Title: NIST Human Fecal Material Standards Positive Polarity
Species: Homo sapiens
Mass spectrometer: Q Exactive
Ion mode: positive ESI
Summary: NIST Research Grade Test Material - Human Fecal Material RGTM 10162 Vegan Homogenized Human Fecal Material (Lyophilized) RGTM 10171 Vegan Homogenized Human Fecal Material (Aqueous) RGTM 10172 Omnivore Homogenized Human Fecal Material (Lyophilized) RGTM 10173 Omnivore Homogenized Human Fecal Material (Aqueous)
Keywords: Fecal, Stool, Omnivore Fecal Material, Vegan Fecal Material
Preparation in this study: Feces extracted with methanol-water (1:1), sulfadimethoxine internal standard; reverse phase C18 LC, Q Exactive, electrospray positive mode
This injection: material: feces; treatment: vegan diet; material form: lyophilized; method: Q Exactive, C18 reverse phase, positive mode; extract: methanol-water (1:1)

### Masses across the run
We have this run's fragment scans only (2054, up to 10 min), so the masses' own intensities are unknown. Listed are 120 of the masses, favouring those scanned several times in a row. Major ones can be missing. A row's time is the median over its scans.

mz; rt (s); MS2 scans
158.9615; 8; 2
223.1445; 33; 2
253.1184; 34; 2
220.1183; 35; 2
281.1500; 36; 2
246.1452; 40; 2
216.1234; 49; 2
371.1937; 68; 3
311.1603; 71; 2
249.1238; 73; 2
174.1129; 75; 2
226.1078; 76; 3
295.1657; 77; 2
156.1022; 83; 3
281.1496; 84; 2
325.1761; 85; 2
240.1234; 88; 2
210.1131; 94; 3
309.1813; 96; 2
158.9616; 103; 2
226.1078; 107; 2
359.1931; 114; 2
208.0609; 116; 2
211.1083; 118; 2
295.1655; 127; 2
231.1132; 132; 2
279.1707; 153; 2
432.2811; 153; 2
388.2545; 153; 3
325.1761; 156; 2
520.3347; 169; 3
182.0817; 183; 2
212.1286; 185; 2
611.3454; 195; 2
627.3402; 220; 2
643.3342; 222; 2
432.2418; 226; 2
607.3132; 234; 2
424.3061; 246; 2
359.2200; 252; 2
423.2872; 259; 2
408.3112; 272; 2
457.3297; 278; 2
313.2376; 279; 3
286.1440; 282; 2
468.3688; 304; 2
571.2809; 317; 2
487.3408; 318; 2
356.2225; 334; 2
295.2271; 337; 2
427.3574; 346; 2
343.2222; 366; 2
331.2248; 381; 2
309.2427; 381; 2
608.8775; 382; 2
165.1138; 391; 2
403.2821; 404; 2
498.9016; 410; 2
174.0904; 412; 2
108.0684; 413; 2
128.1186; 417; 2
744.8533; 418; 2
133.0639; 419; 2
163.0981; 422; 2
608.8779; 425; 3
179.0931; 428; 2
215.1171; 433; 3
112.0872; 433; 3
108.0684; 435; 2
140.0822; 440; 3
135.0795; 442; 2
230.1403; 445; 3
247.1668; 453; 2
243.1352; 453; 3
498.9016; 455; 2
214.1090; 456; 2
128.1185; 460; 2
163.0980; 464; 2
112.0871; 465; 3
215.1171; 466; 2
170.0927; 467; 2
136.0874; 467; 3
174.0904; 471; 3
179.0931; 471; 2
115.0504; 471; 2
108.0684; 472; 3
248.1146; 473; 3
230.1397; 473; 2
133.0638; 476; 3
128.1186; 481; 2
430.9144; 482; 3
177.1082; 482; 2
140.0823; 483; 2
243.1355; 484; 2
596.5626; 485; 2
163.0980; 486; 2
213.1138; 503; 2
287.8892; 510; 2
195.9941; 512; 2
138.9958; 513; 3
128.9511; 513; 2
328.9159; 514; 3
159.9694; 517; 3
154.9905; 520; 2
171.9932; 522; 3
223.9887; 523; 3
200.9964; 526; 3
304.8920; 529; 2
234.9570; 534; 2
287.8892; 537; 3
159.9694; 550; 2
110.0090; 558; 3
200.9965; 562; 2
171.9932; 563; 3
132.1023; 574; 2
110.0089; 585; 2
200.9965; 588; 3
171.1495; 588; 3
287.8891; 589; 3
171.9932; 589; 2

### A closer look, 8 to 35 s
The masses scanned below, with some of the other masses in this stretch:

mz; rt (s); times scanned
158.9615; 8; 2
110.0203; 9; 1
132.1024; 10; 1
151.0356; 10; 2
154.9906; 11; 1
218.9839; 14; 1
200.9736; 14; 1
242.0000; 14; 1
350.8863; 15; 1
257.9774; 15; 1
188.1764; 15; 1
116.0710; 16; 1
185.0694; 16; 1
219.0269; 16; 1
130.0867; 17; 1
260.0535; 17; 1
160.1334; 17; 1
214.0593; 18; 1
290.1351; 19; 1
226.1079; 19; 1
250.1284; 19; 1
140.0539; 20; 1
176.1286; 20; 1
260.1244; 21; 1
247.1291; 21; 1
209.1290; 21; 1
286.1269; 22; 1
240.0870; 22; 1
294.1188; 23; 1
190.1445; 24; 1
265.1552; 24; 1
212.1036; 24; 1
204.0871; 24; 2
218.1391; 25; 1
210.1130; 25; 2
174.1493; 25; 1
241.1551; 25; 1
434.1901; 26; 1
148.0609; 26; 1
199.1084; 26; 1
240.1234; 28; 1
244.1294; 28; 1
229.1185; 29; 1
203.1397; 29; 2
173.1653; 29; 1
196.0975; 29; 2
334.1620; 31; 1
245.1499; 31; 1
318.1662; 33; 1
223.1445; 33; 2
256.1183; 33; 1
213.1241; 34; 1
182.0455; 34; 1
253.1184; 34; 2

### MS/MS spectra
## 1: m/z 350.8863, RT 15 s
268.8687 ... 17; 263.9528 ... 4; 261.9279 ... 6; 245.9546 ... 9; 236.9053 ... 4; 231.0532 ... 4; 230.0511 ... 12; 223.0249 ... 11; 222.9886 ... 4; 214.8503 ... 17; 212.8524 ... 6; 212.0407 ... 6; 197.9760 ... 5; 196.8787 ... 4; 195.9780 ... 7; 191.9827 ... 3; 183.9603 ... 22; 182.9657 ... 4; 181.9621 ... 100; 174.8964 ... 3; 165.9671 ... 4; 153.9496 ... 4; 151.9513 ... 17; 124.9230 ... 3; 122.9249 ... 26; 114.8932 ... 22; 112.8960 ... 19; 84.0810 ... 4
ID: Likely inorganic or metal-containing ion.

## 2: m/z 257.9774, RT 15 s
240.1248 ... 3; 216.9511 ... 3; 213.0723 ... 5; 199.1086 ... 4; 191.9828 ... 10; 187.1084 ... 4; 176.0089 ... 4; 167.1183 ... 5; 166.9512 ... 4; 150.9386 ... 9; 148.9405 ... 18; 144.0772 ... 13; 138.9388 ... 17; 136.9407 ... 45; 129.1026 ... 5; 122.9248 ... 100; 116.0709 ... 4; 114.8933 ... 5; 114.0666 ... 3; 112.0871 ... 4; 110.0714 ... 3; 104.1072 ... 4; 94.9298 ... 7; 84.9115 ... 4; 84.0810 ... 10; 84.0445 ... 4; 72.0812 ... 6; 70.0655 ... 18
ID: Likely inorganic or metal-containing ion. A better scan would help confirm this.

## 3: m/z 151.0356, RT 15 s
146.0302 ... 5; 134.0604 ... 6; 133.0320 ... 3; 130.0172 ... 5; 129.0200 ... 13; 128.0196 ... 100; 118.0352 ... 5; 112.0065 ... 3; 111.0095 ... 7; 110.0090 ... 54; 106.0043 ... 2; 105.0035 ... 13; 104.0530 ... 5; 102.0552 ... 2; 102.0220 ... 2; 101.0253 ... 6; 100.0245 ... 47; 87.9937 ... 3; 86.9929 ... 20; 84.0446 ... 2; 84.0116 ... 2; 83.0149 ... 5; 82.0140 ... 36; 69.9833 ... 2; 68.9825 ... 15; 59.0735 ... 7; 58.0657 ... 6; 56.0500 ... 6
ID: Reads as magnesium adduct ion (MgC5H7N2O2+).

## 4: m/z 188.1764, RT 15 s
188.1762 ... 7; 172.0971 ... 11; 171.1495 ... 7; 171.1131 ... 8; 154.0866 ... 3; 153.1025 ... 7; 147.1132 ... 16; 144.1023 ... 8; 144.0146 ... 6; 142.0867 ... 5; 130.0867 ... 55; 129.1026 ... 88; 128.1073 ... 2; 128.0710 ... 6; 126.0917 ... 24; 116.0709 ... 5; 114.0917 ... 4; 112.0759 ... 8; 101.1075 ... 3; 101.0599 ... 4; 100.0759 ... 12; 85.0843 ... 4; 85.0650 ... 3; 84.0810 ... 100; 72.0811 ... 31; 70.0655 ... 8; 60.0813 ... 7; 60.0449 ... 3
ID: Losses from the precursor: C3H9N to 129.1026. Tentatively N1-Acetylspermidine, CC(=O)NCCCNCCCCN (C9H21N3O, [M+H]+).
Chance of each structure for C9H21N3O [M+H]+:
- N1-Acetylspermidine, CC(=O)NCCCNCCCCN: 0.65
- N8-Acetylspermidine, CC(=O)NCCCCNCCCN: 0.03
- not listed: 0.32

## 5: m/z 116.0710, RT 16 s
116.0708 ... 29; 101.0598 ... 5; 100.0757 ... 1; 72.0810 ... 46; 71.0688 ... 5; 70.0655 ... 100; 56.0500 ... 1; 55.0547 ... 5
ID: C5H10NO2+; most likely C5H9NO2 as [M+H]+. No structure assigned.
Chance of each structure for C5H9NO2 [M+H]+:
- Proline, O=C(O)C1CCCN1: 0.33
- 2-imino-3-methylbutanoic acid, CC(C)C(=N)C(=O)O: 0.04
- 2-(prop-1-enylamino)acetic acid, CC=CNCC(=O)O: 0.03
- not listed: 0.60

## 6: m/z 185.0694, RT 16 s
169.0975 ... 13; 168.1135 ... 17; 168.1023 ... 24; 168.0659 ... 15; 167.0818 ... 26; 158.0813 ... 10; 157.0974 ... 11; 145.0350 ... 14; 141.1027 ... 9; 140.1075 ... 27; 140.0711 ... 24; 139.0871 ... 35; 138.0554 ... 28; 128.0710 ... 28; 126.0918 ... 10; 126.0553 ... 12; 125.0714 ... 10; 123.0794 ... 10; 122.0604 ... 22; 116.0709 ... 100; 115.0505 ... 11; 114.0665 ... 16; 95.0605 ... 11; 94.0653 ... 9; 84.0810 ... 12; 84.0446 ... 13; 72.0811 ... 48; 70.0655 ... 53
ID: Low-mass fragments fit 138.0554 C7H8NO2+, 128.0710 C6H10NO2+, 116.0709 C5H10NO2+, 72.0811 C4H10N+, 70.0655 C4H8N+.

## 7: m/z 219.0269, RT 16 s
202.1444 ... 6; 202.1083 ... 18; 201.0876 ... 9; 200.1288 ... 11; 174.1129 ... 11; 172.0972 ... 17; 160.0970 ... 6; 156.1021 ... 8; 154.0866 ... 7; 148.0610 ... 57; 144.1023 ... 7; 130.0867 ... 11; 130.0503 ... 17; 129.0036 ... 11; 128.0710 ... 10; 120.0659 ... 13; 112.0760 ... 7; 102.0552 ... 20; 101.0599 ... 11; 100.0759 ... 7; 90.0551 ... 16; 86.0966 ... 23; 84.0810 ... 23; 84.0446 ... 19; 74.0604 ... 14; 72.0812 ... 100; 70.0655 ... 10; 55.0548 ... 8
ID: Low-mass fragments fit 130.0503 C5H8NO3+, 102.0552 C4H8NO2+, 90.0551 C3H8NO2+, 84.0446 C4H6NO+, 74.0604 C3H8NO+.

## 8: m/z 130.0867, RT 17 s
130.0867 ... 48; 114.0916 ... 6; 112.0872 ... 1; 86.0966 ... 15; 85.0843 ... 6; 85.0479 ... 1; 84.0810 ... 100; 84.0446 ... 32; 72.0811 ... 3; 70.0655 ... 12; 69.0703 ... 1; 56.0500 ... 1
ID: Losses from the precursor: CO2 to 86.0966, CH2O2 to 84.0810, C2H6O to 84.0446, C2H4O2 to 70.0655. Tentatively Pipecolic acid, O=C(O)C1CCCCN1 (C6H11NO2, [M+H]+). Likely class: Carboxylic acids and derivatives.
Chance of each structure for C6H11NO2 [M+H]+:
- Pipecolic acid, O=C(O)C1CCCCN1: 0.68
- not listed: 0.32

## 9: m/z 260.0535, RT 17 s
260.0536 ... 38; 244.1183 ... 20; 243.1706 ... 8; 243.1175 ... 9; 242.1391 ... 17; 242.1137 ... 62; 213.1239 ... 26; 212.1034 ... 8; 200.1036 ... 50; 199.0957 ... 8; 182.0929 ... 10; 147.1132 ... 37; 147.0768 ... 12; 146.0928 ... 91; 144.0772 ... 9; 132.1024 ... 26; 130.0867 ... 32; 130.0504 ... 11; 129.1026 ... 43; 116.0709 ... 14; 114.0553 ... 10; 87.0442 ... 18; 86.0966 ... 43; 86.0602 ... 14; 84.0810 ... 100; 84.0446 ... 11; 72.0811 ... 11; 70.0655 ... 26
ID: Best ion formula, uncertain: C6H15NO8P+. This spectrum alone may not be enough to confirm it.

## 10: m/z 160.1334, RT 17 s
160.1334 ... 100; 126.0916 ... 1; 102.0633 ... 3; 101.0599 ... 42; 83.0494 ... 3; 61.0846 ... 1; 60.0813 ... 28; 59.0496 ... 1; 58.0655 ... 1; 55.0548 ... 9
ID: Ion formula C8H18NO2+; adduct and structure open.

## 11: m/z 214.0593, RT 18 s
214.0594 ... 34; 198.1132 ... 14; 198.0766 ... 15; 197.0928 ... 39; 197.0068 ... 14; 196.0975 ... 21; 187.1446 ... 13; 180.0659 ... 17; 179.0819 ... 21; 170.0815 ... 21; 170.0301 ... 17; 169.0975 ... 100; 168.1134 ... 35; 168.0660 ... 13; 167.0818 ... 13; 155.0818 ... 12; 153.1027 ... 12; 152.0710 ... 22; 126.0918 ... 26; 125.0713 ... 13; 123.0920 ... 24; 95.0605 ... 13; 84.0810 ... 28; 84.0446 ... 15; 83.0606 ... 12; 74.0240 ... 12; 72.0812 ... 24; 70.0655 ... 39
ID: Best ion formula, uncertain: C6H13KN3O3+. A better scan would help confirm this.

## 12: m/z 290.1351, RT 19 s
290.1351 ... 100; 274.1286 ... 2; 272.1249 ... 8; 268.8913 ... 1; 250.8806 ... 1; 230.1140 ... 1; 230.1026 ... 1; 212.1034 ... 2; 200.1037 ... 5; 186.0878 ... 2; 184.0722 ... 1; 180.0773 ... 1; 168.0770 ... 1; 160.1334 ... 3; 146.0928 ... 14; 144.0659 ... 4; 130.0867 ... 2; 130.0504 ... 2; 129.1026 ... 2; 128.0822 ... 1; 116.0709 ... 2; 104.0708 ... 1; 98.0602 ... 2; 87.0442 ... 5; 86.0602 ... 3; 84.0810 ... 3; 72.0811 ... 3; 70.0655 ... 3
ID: Ion formula C11H20N3O6+; adduct and structure open.

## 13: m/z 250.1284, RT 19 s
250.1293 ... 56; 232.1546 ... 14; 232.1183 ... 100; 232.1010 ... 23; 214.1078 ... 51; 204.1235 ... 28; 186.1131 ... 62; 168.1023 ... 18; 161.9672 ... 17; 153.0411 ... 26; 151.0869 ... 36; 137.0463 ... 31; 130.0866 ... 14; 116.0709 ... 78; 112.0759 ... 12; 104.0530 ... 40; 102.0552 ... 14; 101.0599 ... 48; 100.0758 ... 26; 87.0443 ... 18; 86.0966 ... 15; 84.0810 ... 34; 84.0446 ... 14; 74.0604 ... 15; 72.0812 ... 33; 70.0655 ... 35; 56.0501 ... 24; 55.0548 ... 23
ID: Best ion formula, uncertain: C10H20NO6+. Likely class: Carboxylic acids and derivatives.

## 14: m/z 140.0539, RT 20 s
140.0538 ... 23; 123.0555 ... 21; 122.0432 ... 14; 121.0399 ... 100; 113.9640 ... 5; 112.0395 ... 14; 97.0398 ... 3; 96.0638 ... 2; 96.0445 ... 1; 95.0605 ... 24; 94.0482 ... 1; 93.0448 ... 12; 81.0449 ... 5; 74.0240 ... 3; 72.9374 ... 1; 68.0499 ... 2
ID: Likely Urocanic acid, O=C(O)C=Cc1cnc[nH]1 (C6H6N2O2, [M+H]+). Likely class: Azoles. What was isolated is the M+1 isotope of that ion.

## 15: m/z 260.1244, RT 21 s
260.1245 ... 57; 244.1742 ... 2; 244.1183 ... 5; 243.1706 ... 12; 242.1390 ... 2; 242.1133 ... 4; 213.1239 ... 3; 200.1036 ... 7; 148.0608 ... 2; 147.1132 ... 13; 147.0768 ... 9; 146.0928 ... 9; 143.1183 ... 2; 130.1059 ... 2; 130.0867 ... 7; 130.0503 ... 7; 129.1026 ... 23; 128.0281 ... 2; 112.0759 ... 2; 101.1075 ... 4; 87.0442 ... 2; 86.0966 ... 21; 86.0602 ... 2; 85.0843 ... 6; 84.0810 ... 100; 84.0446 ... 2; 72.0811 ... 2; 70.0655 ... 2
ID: C10H18N3O5+; most likely C10H17N3O5 as [M+H]+. No structure assigned. Likely class: Carboxylic acids and derivatives.

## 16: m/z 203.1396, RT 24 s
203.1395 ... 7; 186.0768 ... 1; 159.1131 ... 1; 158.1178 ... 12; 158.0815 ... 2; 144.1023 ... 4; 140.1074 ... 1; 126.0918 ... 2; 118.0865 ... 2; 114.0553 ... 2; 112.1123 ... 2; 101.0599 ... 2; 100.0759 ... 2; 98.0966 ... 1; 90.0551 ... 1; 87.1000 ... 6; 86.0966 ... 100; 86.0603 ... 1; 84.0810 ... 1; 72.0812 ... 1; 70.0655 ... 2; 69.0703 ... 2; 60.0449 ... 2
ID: C9H19N2O3+; most likely C9H18N2O3 as [M+H]+. No structure assigned. Likely class: Carboxylic acids and derivatives.
Chance of each structure for C9H18N2O3 [M+H]+:
- Ala-Ile, CCC(C)C(NC(=O)C(C)N)C(=O)O: 0.23
- Ala-Leu, CC(C)CC(NC(=O)C(C)N)C(=O)O: 0.04
- not listed: 0.73

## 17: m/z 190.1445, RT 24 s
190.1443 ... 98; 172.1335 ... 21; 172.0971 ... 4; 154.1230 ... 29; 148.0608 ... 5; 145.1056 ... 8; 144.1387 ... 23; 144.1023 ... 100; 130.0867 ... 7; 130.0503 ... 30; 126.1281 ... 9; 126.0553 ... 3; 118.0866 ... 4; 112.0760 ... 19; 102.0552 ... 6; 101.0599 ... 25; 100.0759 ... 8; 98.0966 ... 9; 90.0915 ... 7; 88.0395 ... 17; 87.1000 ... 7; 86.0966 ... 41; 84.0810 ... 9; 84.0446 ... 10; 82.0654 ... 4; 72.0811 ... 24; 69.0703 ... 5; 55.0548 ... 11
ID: C9H20NO3+; most likely C9H19NO3 as [M+H]+. No structure assigned.

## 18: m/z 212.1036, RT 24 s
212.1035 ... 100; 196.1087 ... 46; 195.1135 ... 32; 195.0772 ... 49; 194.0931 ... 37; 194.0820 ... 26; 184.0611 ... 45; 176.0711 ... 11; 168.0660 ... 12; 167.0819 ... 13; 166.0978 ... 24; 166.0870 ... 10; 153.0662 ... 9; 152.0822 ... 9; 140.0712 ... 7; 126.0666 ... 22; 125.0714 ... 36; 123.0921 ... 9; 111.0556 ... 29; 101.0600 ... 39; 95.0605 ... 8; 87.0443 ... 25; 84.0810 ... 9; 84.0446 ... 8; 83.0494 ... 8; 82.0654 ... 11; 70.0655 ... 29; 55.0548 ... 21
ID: Losses from the precursor: NH3 to 195.0772, H2O to 194.0931, CH3NO to 167.0819, CH2O2 to 166.0978. C9H14N3O3+; most likely C9H13N3O3 as [M+H]+. No structure assigned.

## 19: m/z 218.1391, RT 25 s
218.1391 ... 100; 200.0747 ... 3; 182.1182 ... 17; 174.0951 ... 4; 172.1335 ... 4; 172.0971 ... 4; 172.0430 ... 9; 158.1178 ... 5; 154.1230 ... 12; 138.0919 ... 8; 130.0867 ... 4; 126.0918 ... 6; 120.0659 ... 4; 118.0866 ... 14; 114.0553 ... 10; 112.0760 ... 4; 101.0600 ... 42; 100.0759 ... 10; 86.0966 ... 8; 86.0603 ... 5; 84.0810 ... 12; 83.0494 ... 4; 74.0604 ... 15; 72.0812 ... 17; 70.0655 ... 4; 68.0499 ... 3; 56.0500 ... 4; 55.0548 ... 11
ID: Ion formula C10H20NO4+; adduct and structure open.

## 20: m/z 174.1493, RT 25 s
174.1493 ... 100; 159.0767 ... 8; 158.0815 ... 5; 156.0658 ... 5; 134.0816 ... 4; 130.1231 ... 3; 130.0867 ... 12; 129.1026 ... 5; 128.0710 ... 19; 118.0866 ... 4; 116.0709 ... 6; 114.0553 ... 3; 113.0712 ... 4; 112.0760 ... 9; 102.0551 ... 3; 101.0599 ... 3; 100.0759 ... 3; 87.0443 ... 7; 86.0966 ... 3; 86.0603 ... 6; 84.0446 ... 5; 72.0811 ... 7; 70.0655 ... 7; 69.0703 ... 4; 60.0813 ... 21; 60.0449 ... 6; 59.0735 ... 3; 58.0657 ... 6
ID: Ion formula C9H20NO2+; adduct and structure open.

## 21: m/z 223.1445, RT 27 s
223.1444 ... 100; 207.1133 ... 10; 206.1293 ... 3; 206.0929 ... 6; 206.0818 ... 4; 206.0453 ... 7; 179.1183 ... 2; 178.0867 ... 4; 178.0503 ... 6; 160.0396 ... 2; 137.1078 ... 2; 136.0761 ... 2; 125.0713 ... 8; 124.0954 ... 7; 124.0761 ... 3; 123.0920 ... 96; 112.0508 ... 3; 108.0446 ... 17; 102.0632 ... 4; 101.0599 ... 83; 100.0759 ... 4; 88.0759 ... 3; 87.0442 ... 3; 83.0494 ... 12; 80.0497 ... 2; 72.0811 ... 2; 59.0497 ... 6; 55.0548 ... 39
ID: Ion formula C12H19N2O2+; adduct and structure open.

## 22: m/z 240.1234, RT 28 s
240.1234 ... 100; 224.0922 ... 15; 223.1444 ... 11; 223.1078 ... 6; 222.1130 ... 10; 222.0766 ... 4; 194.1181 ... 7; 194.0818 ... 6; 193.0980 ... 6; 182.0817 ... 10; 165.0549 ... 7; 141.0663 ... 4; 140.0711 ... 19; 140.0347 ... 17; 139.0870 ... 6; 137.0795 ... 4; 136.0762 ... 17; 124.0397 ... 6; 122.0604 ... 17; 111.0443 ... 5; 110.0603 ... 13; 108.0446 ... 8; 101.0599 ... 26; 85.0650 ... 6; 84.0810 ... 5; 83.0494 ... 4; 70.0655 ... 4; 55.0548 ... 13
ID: Ion formula C12H18NO4+; adduct and structure open.

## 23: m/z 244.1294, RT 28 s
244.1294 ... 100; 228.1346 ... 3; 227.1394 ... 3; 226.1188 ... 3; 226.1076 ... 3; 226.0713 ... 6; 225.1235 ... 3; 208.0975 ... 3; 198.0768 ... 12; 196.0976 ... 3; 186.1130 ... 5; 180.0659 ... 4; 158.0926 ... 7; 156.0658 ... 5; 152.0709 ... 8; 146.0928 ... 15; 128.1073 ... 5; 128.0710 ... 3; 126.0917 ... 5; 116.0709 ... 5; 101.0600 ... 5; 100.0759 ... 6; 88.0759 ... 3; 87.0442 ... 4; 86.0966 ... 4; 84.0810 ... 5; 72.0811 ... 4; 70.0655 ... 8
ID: Ion formula C10H18N3O4+; adduct and structure open.

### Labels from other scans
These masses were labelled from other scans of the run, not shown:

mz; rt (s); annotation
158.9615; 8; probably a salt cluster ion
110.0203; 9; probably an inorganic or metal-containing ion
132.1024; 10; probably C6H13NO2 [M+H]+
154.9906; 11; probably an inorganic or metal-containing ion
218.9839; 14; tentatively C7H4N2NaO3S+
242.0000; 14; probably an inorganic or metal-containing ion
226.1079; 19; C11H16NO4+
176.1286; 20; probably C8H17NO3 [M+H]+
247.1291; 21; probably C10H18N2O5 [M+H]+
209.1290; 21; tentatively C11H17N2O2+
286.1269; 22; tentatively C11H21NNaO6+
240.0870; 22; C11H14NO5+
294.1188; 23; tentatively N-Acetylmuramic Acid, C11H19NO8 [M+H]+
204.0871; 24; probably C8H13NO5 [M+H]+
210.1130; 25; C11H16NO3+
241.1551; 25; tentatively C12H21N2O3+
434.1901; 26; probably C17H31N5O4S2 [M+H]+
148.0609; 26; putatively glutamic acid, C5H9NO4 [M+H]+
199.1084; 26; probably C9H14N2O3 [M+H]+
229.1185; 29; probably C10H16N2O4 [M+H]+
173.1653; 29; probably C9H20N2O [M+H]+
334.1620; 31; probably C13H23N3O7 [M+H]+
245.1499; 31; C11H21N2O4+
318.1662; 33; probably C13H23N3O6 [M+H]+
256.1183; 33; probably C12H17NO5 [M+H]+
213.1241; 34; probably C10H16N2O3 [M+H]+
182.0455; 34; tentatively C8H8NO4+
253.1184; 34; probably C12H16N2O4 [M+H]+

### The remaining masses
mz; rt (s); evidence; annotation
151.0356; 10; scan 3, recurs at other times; probably a magnesium adduct ion (perhaps background, or a peak's tail)
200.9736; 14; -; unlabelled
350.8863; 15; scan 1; probably an inorganic or metal-containing ion
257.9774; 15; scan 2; probably an inorganic or metal-containing ion
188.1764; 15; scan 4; tentatively N1-Acetylspermidine, C9H21N3O [M+H]+
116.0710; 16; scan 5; probably C5H9NO2 [M+H]+
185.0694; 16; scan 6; unlabelled
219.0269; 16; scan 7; unlabelled
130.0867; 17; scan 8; tentatively Pipecolic acid, C6H11NO2 [M+H]+
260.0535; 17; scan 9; tentatively C6H15NO8P+
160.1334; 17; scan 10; C8H18NO2+
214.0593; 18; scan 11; tentatively C6H13KN3O3+
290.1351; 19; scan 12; C11H20N3O6+
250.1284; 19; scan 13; tentatively C10H20NO6+
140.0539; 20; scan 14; perhaps an isotope peak of C6H7N2O2+
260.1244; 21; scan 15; probably C10H17N3O5 [M+H]+
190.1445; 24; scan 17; probably C9H19NO3 [M+H]+
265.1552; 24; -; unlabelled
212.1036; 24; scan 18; probably C9H13N3O3 [M+H]+
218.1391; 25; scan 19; C10H20NO4+
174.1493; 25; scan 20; C9H20NO2+
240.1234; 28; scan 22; C12H18NO4+
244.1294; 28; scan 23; C10H18N3O4+
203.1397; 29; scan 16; probably C9H18N2O3 [M+H]+
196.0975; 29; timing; probably [M+H-NH3]+ of the molecule that gives 213.1241 (C10H16N2O3)
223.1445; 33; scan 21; C12H19N2O2+

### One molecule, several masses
- At 34 s, 2 masses probably come from one molecule, C10H16N2O3: 213.1241 [M+H]+ and 196.0975 [M+H-NH3]+.